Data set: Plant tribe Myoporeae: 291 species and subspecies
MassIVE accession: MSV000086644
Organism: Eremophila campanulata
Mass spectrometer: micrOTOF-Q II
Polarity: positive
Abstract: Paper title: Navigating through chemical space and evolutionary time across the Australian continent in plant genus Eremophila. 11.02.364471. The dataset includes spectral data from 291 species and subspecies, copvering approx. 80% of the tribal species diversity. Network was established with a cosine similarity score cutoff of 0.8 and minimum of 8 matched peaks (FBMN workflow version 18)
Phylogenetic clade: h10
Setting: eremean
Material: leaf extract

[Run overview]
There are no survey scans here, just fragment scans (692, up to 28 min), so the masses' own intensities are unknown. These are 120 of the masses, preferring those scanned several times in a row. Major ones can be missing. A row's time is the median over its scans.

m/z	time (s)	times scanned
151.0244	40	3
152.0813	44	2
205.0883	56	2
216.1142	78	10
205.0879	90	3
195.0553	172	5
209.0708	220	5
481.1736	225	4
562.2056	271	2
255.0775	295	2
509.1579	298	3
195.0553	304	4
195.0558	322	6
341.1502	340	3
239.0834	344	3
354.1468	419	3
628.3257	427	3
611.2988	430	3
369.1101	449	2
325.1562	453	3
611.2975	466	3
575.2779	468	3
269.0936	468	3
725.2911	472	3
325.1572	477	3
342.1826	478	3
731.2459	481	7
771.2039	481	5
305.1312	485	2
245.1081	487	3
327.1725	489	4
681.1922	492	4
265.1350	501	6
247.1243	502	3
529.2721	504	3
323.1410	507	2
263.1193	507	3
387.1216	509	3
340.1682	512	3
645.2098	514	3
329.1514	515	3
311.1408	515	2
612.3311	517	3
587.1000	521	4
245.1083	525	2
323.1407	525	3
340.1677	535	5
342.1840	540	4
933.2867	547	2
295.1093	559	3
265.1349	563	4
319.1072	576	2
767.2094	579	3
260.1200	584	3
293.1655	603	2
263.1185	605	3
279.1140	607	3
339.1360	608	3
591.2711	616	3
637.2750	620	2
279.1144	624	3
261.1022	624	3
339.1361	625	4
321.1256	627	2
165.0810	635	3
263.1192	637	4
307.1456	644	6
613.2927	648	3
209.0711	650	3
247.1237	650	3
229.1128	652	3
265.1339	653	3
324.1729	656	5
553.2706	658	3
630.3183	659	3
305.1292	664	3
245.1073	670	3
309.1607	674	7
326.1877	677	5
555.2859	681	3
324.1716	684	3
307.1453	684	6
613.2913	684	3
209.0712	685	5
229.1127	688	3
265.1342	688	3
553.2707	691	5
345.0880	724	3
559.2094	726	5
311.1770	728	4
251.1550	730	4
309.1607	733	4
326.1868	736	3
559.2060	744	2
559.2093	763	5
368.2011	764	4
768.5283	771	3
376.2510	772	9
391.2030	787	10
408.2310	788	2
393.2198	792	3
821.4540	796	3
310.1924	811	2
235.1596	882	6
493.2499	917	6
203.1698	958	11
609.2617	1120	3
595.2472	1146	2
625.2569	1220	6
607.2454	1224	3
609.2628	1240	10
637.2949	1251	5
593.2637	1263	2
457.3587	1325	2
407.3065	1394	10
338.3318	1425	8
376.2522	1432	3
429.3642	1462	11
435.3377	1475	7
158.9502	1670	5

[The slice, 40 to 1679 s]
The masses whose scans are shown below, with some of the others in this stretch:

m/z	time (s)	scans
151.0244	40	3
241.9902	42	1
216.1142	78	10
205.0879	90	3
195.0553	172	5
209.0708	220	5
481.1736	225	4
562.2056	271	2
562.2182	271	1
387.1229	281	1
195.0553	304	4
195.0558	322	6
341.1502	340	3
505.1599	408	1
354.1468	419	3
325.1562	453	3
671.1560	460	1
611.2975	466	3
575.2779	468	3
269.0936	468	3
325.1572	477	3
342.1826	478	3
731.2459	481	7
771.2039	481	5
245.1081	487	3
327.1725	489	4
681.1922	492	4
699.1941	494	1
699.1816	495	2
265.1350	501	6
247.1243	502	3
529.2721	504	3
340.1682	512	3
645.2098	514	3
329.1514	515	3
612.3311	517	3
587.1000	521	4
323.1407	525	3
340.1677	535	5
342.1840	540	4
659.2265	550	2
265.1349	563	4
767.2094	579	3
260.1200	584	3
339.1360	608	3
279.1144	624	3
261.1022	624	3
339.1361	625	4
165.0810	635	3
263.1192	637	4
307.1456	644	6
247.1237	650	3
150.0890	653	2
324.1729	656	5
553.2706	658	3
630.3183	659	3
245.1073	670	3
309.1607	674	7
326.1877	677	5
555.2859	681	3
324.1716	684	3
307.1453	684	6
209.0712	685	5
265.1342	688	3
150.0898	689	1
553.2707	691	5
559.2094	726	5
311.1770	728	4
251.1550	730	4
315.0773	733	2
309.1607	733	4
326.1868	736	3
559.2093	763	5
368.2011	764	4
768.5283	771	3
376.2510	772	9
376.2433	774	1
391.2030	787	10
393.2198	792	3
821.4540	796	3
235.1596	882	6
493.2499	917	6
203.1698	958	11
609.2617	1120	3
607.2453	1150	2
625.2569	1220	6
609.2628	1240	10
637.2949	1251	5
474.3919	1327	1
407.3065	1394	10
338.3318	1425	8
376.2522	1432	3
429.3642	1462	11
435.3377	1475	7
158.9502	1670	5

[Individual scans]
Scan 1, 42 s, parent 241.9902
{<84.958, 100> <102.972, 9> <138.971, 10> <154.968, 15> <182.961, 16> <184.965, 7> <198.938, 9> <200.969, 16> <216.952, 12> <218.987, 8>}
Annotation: Likely inorganic or metal-containing ion. Confidence 0.80.

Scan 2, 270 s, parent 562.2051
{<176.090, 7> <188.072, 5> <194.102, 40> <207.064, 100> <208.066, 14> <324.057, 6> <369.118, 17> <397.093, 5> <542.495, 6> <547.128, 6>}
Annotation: Best ion formula, uncertain: C24H36NO14+. A better scan would help confirm this. Confidence 0.72.
Peak formulas, by exact mass:
- 176.090 C7H14NO4+
- 188.072 C11H10NO2+
- 194.102 C7H16NO5+
- 207.064 C11H11O4+
- 324.057 C10H14NO11+
- 369.118 C17H21O9+ (loss of C7H15NO5)
- 397.093 C14H21O13+ (loss of C10H15NO)

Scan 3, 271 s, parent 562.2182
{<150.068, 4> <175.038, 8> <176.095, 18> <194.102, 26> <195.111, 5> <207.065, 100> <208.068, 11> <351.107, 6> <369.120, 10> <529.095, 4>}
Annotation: Best ion formula, uncertain: C24H36NO14+. Confidence 0.73.
Peak formulas, by exact mass:
- 175.038 C10H7O3+
- 194.102 C7H16NO5+
- 207.065 C11H11O4+
- 351.107 C17H19O8+
- 369.120 C17H21O9+ (loss of C7H15NO5)

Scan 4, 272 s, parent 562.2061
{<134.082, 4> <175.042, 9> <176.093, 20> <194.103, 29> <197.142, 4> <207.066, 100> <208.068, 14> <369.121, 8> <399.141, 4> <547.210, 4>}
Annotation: Best ion formula, uncertain: C24H36NO14+. A better scan would help confirm this. Confidence 0.72.
Peak formulas, by exact mass:
- 134.082 C5H12NO3+
- 176.093 C7H14NO4+
- 194.103 C7H16NO5+
- 207.066 C11H11O4+
- 369.121 C17H21O9+ (loss of C7H15NO5)
- 399.141 C22H23O7+

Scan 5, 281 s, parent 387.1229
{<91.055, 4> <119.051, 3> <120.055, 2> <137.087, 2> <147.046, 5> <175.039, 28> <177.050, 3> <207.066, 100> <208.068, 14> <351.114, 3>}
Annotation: Likely formula C17H22O10 ([M+H]+, ion C17H23O10+). Confidence 0.98. Class: Cinnamic acids and derivatives.
Candidates for C17H22O10 [M+H]+, with the chance of each:
- COc1cc(C=CC(=O)OCC2OC(O)C(O)C(O)C2O)cc(OC)c1O 0.11
- Sinapoylhexoside, COc1cc(C=CC(=O)OC2OC(CO)C(O)C(O)C2O)cc(OC)c1O 0.10
- none of these 0.79
Peak formulas, by exact mass:
- 175.039 C10H7O3+
- 207.066 C11H11O4+ (loss of C6H12O6)

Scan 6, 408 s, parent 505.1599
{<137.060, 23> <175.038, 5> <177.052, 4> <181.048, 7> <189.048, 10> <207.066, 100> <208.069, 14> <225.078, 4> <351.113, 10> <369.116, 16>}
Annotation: Likely formula C21H28O14 ([M+H]+, ion C21H29O14+). Confidence 0.90.
Candidates for C21H28O14 [M+H]+, with the chance of each:
- COc1cc(C=CC(=O)OCC2OC(OCC(O)C(O)C(=O)O)C(O)C(O)C2O)cc(OC)c1O (in silico) 0.18
- none of these 0.82
Peak formulas, by exact mass:
- 137.060 C8H9O2+
- 175.038 C10H7O3+
- 181.048 C9H9O4+
- 207.066 C11H11O4+
- 225.078 C11H13O5+
- 351.113 C10H23O13+ (loss of C11H6O)
- 369.116 C17H21O9+ (loss of C4H8O5)

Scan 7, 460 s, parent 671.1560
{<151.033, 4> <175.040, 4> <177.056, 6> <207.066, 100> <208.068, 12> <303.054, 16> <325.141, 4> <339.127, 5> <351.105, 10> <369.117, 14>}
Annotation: Likely formula C32H30O16 ([M+H]+, ion C32H31O16+). A better scan would help confirm this. Confidence 0.80.
Candidates for C32H30O16 [M+H]+, with the chance of each:
- COc1cc(C=CC(=O)OCC2OC(Oc3c(-c4ccc(O)c(O)c4)oc4cc(O)cc(O)c4c3=O)C(O)C(O)C2O)cc(OC)c1O 0.20
- COc1cc(C=CC(=O)OCC2OC(Oc3cc(O)c4c(=O)c(O)c(-c5ccc(O)c(O)c5)oc4c3)C(O)C(O)C2O)cc(OC)c1O (in silico) 0.05
- COc1cc(C=CC(=O)OCC2OC(Oc3cc4oc(-c5ccc(O)c(O)c5)cc(=O)c4c(O)c3O)C(O)C(O)C2O)cc(OC)c1O (in silico) 0.03
- none of these 0.72
Peak formulas, by exact mass:
- 175.040 C10H7O3+
- 177.056 C10H9O3+
- 207.066 C11H11O4+
- 303.054 C8H15O12+
- 369.117 C17H21O9+

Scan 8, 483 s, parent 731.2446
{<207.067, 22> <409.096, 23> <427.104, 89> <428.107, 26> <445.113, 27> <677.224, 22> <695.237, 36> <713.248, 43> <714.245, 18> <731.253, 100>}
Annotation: Best ion formula, uncertain: C36H43O16+. Confidence 0.53.
Peak formulas, by exact mass:
- 207.067 C11H11O4+
- 677.224 C36H37O13+ (loss of 3 H2O)
- 695.237 C36H39O14+ (loss of 2 H2O)
- 713.248 C36H41O15+ (loss of H2O)
- 731.253 precursor

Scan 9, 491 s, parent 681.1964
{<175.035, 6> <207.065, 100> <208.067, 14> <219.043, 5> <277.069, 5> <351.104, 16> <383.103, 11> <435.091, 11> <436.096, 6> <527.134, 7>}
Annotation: Best ion formula, uncertain: C31H37O17+. A better scan would help confirm this. Confidence 0.75.
Peak formulas, by exact mass:
- 207.065 C11H11O4+
- 277.069 C14H13O6+
- 383.103 C10H23O15+
- 435.091 C20H19O11+
- 527.134 C23H27O14+ (loss of C8H10O3)

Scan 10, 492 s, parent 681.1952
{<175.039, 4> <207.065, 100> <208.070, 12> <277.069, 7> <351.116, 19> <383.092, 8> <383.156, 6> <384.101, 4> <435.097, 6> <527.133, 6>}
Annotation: Best ion formula, uncertain: C31H37O17+. A better scan would help confirm this. Confidence 0.72.
Peak formulas, by exact mass:
- 175.039 C10H7O3+
- 207.065 C11H11O4+
- 277.069 C14H13O6+
- 383.156 C15H27O11+
- 527.133 C23H27O14+ (loss of C8H10O3)

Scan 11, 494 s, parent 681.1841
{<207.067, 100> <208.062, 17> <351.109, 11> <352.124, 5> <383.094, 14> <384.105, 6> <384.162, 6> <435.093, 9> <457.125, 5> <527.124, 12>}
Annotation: Best ion formula, uncertain: C34H33O15+. Another ion of the same compound would help confirm this. Confidence 0.70.
Peak formulas, by exact mass:
- 207.067 C11H11O4+
- 435.093 C20H19O11+
- 457.125 C27H21O7+
- 527.124 C26H23O12+ (loss of C8H10O3)

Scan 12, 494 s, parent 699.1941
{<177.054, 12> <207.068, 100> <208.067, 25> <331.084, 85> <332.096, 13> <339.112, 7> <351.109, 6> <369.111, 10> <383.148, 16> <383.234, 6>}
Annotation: Best ion formula, uncertain: C34H35O16+. Confidence 0.90. Class: Flavonoids.
Peak formulas, by exact mass:
- 177.054 C10H9O3+
- 369.111 C24H17O4+
- 383.148 C22H23O6+
- 383.234 C28H31O+

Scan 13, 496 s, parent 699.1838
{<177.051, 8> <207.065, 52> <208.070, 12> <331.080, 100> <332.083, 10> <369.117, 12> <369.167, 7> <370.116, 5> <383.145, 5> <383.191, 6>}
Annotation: Tentatively tricin 7-O-[sinapoyl]-glucoside, COc1cc(C=CC(=O)OCC2OC(Oc3cc(O)c4c(=O)cc(-c5cc(OC)c(O)c(OC)c5)oc4c3)C(O)C(O)C2O)cc(OC)c1O or a related isomer (C34H34O16, [M+H]+). Confidence 0.56. Class: Flavonoids. A better scan would help confirm this.
Peak formulas, by exact mass:
- 207.065 C11H11O4+
- 331.080 C17H15O7+
- 369.117 C17H21O9+

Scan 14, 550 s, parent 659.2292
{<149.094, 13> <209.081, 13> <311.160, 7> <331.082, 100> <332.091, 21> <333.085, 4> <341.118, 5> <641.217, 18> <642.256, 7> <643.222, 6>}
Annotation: Likely formula C33H38O14 ([M+H]+, ion C33H39O14+). A better scan would help confirm this. Confidence 0.74.
Peak formulas, by exact mass:
- 149.094 C10H13O+
- 209.081 C11H13O4+
- 331.082 C17H15O7+
- 341.118 C23H17O3+
- 641.217 C33H37O13+ (loss of H2O)

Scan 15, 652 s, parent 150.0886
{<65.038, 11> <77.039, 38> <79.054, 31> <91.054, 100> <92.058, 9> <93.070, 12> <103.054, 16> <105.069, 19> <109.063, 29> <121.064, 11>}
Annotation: Best ion formula, uncertain: C9H12NO+. Confidence 0.69.
Peak formulas, by exact mass:
- 65.038 C5H5+ (loss of C4H7NO)
- 77.039 C6H5+ (loss of C3H7NO)
- 79.054 C6H7+ (loss of C3H5NO)
- 91.054 C7H7+ (loss of C2H5NO)
- 93.070 C7H9+ (loss of C2H3NO)
- 103.054 C8H7+ (loss of CH5NO)
- 105.069 C8H9+ (loss of CH3NO)
- 109.063 C7H9O+ (loss of C2H3N)
- 121.064 C8H9O+ (loss of CH3N)

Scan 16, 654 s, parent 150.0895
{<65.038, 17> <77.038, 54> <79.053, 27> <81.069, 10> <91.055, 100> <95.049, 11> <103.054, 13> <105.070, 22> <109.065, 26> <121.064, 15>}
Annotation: Best ion formula, uncertain: C9H12NO+. Confidence 0.69.
Peak formulas, by exact mass:
- 65.038 C5H5+ (loss of C4H7NO)
- 77.038 C6H5+ (loss of C3H7NO)
- 79.053 C6H7+ (loss of C3H5NO)
- 81.069 C6H9+ (loss of C3H3NO)
- 91.055 C7H7+ (loss of C2H5NO)
- 95.049 C6H7O+ (loss of C3H5N)
- 103.054 C8H7+ (loss of CH5NO)
- 105.070 C8H9+ (loss of CH3NO)
- 109.065 C7H9O+ (loss of C2H3N)
- 121.064 C8H9O+ (loss of CH3N)

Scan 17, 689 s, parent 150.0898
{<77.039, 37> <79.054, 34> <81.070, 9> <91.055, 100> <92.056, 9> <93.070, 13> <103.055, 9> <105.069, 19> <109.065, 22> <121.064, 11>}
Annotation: Best ion formula, uncertain: C9H12NO+. Confidence 0.69.
Peak formulas, by exact mass:
- 77.039 C6H5+ (loss of C3H7NO)
- 79.054 C6H7+ (loss of C3H5NO)
- 81.070 C6H9+ (loss of C3H3NO)
- 91.055 C7H7+ (loss of C2H5NO)
- 93.070 C7H9+ (loss of C2H3NO)
- 103.055 C8H7+ (loss of CH5NO)
- 105.069 C8H9+ (loss of CH3NO)
- 109.065 C7H9O+ (loss of C2H3N)
- 121.064 C8H9O+ (loss of CH3N)

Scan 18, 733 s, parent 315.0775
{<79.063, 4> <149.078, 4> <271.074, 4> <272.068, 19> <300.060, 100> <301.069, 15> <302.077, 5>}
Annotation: Likely metal adduct ion. Confidence 0.62.

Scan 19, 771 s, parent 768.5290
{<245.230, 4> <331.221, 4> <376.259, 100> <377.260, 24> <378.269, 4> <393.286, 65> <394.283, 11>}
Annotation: Best ion formula, uncertain: C42H70N7O6+. Another ion of the same compound would help confirm this. Confidence 0.60.

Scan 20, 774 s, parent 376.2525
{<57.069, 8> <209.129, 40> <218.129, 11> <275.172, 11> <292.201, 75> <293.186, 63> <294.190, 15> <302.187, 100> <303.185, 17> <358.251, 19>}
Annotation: Best ion formula, uncertain: C21H34N3O3+. Confidence 0.63.
Candidates for C21H33N3O3 [M+H]+, with the chance of each:
- CC(C)(C)C(=O)Nc1cc(NC(=O)C(C)(C)C)cc(NC(=O)C(C)(C)C)c1 0.43
- CC(C)CC(=O)Nc1cc(NC(=O)C(C)(C)C)cc(NC(=O)C(C)(C)C)c1 0.04
- none of these 0.53
Peak formulas, by exact mass:
- 57.069 C4H9+
- 209.129 C11H17N2O2+ (loss of C10H17NO)
- 218.129 C12H16N3O+ (loss of C9H18O2)
- 292.201 C16H26N3O2+ (loss of C5H8O)
- 302.187 C17H24N3O2+ (loss of C4H10O)
- 358.251 C21H32N3O2+ (loss of H2O)

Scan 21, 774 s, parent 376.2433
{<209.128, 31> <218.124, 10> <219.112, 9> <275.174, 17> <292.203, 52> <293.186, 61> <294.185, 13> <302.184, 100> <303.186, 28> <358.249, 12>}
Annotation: Best ion formula, uncertain: C22H34NO4+. A better scan would help confirm this. Confidence 0.62.
Peak formulas, by exact mass:
- 294.185 C20H24NO+

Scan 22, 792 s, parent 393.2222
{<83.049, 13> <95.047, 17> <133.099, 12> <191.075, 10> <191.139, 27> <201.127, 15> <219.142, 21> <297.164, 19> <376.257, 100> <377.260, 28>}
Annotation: Best ion formula, uncertain: C22H33O6+. A better scan would help confirm this. Much of the strong signal is not assigned to this ion.

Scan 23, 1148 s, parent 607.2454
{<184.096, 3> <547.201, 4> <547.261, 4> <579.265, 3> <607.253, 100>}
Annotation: Best ion formula, uncertain: C32H40NaO10+. A better scan would help confirm this.

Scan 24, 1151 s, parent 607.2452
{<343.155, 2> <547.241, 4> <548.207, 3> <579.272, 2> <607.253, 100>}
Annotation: Best ion formula, uncertain: C32H40NaO10+. A better scan would help confirm this.

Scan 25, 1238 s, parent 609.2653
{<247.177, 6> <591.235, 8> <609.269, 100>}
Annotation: Best ion formula, uncertain: C32H42NaO10+. A better scan would help confirm this.

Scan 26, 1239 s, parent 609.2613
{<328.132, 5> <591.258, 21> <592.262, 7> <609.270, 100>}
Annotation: Best ion formula, uncertain: C32H42NaO10+. A better scan would help confirm this. Confidence 0.78.
Peak formulas, by exact mass:
- 591.258 C32H40NaO9+ (loss of H2O)
- 609.270 precursor

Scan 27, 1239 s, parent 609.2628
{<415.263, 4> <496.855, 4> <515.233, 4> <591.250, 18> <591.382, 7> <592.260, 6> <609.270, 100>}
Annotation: Best ion formula, uncertain: C32H42NaO10+. A better scan would help confirm this. Confidence 0.76.
Peak formulas, by exact mass:
- 591.250 C32H40NaO9+ (loss of H2O)
- 609.270 precursor

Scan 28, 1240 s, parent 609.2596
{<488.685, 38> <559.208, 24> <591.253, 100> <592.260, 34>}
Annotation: Best ion formula, uncertain: C32H42NaO10+. A better scan would help confirm this. Confidence 0.73.
Peak formulas, by exact mass:
- 591.253 C32H40NaO9+ (loss of H2O)

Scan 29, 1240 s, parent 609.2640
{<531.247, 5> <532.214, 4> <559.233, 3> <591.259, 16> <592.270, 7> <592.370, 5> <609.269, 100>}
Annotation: Best ion formula, uncertain: C32H42NaO10+. A better scan would help confirm this. Confidence 0.77.
Peak formulas, by exact mass:
- 591.259 C32H40NaO9+ (loss of H2O)
- 609.269 precursor

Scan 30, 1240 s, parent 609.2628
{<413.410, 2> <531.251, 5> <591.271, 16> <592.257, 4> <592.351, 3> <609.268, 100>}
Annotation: Best ion formula, uncertain: C32H42NaO10+. A better scan would help confirm this.

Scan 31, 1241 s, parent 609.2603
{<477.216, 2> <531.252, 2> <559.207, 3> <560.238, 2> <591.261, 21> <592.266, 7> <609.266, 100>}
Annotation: Best ion formula, uncertain: C32H42NaO10+. A better scan would help confirm this. Confidence 0.68.
Peak formulas, by exact mass:
- 477.216 C25H33O9+ (loss of C7H9NaO)
- 591.261 C32H40NaO9+ (loss of H2O)
- 609.266 precursor

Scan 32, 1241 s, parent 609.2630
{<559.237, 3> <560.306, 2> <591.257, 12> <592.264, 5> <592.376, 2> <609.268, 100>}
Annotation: Best ion formula, uncertain: C32H42NaO10+. A better scan would help confirm this. Confidence 0.76.
Peak formulas, by exact mass:
- 591.257 C32H40NaO9+ (loss of H2O)
- 609.268 precursor

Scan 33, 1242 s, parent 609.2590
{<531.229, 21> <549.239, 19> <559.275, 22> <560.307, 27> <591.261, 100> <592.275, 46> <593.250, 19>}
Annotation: Best ion formula, uncertain: C32H42NaO10+. A better scan would help confirm this.

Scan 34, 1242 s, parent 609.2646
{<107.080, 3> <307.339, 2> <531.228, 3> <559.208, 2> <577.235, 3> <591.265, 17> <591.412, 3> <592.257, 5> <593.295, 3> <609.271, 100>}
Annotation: Best ion formula, uncertain: C32H42NaO10+. A better scan would help confirm this.

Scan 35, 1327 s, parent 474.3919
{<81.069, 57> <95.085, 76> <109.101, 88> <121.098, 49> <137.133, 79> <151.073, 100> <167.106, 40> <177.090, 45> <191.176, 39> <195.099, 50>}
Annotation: Best ion formula, uncertain: C30H52NO3+. Confidence 0.84.
Peak formulas, by exact mass:
- 81.069 C6H9+
- 95.085 C7H11+
- 109.101 C8H13+
- 137.133 C10H17+
- 167.106 C10H15O2+
- 177.090 C11H13O2+
- 195.099 C11H15O3+

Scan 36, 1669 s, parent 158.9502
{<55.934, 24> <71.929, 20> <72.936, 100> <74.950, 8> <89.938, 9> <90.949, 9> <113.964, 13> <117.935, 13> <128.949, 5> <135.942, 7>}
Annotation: Likely inorganic or metal-containing ion. Confidence 0.80.

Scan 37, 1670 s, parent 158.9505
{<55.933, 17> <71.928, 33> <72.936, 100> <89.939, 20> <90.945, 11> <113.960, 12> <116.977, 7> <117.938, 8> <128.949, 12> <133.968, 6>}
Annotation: Likely inorganic or metal-containing ion. Confidence 0.80.

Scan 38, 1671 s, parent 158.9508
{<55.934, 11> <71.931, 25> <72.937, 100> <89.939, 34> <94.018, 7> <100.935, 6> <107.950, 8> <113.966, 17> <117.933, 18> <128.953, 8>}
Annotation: Likely inorganic or metal-containing ion. Confidence 0.80.

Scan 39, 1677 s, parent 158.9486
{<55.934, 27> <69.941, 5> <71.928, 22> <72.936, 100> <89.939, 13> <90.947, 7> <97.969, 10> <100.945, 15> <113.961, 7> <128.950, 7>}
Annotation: Likely inorganic or metal-containing ion. Confidence 0.80.

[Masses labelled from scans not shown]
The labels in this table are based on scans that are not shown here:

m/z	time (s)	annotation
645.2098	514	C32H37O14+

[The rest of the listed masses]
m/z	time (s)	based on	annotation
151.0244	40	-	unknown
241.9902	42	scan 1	probably an inorganic or metal-containing ion
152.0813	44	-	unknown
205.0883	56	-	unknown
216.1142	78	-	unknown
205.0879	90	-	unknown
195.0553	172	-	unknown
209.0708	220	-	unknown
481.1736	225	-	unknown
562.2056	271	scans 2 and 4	tentatively C24H36NO14+
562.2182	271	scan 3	tentatively C24H36NO14+
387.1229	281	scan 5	probably C17H22O10 [M+H]+
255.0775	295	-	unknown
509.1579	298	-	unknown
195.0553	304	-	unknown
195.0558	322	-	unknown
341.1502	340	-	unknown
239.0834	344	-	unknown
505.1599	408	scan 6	probably C21H28O14 [M+H]+
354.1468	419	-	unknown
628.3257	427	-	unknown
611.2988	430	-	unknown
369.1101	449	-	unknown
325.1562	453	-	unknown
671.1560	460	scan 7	probably C32H30O16 [M+H]+
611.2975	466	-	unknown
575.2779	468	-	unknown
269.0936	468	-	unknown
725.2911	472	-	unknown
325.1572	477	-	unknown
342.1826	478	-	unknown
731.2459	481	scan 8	tentatively C36H43O16+
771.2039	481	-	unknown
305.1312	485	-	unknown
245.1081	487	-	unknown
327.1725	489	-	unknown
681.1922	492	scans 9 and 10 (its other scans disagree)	tentatively C31H37O17+
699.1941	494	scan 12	tentatively C34H35O16+
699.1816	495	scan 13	tentatively tricin 7-O-[sinapoyl]-glucoside or an isomer, C34H34O16 [M+H]+
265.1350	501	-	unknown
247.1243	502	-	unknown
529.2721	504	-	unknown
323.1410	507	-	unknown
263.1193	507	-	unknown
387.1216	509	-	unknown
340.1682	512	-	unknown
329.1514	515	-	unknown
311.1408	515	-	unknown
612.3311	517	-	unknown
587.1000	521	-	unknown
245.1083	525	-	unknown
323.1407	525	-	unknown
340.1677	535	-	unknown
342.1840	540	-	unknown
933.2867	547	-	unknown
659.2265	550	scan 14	probably C33H38O14 [M+H]+
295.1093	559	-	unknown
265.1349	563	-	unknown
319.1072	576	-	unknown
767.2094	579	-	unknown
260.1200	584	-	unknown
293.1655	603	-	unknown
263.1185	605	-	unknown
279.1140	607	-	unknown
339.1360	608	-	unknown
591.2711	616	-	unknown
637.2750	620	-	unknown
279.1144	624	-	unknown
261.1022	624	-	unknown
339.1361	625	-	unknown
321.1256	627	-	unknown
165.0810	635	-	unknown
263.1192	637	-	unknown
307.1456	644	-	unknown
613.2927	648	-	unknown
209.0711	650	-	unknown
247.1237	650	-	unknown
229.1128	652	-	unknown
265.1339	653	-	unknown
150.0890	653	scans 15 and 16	tentatively C9H12NO+
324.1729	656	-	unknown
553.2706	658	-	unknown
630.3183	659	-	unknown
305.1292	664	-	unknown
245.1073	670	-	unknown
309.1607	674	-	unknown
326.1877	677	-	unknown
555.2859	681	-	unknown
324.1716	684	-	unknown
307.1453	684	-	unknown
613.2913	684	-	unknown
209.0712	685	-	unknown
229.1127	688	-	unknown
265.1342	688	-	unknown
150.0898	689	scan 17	tentatively C9H12NO+
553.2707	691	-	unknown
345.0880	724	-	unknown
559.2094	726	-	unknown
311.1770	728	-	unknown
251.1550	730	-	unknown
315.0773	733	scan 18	probably a metal adduct ion
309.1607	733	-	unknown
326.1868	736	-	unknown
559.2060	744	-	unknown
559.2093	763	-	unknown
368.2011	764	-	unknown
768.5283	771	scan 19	tentatively C42H70N7O6+
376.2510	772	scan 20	tentatively C21H34N3O3+
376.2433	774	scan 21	tentatively C22H34NO4+
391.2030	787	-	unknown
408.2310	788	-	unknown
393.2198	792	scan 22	tentatively C22H33O6+ (the spectrum may be mixed)
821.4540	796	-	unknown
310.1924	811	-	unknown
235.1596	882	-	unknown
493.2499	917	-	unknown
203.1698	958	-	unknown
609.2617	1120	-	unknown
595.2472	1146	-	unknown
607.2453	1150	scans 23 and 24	tentatively C32H40NaO10+
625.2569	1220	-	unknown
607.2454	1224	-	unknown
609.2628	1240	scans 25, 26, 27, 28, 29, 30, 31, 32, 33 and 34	tentatively C32H42NaO10+
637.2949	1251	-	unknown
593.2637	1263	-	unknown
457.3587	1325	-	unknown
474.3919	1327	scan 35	tentatively C30H52NO3+
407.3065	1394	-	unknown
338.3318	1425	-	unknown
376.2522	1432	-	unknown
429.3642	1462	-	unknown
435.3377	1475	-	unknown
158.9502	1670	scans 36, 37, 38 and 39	probably an inorganic or metal-containing ion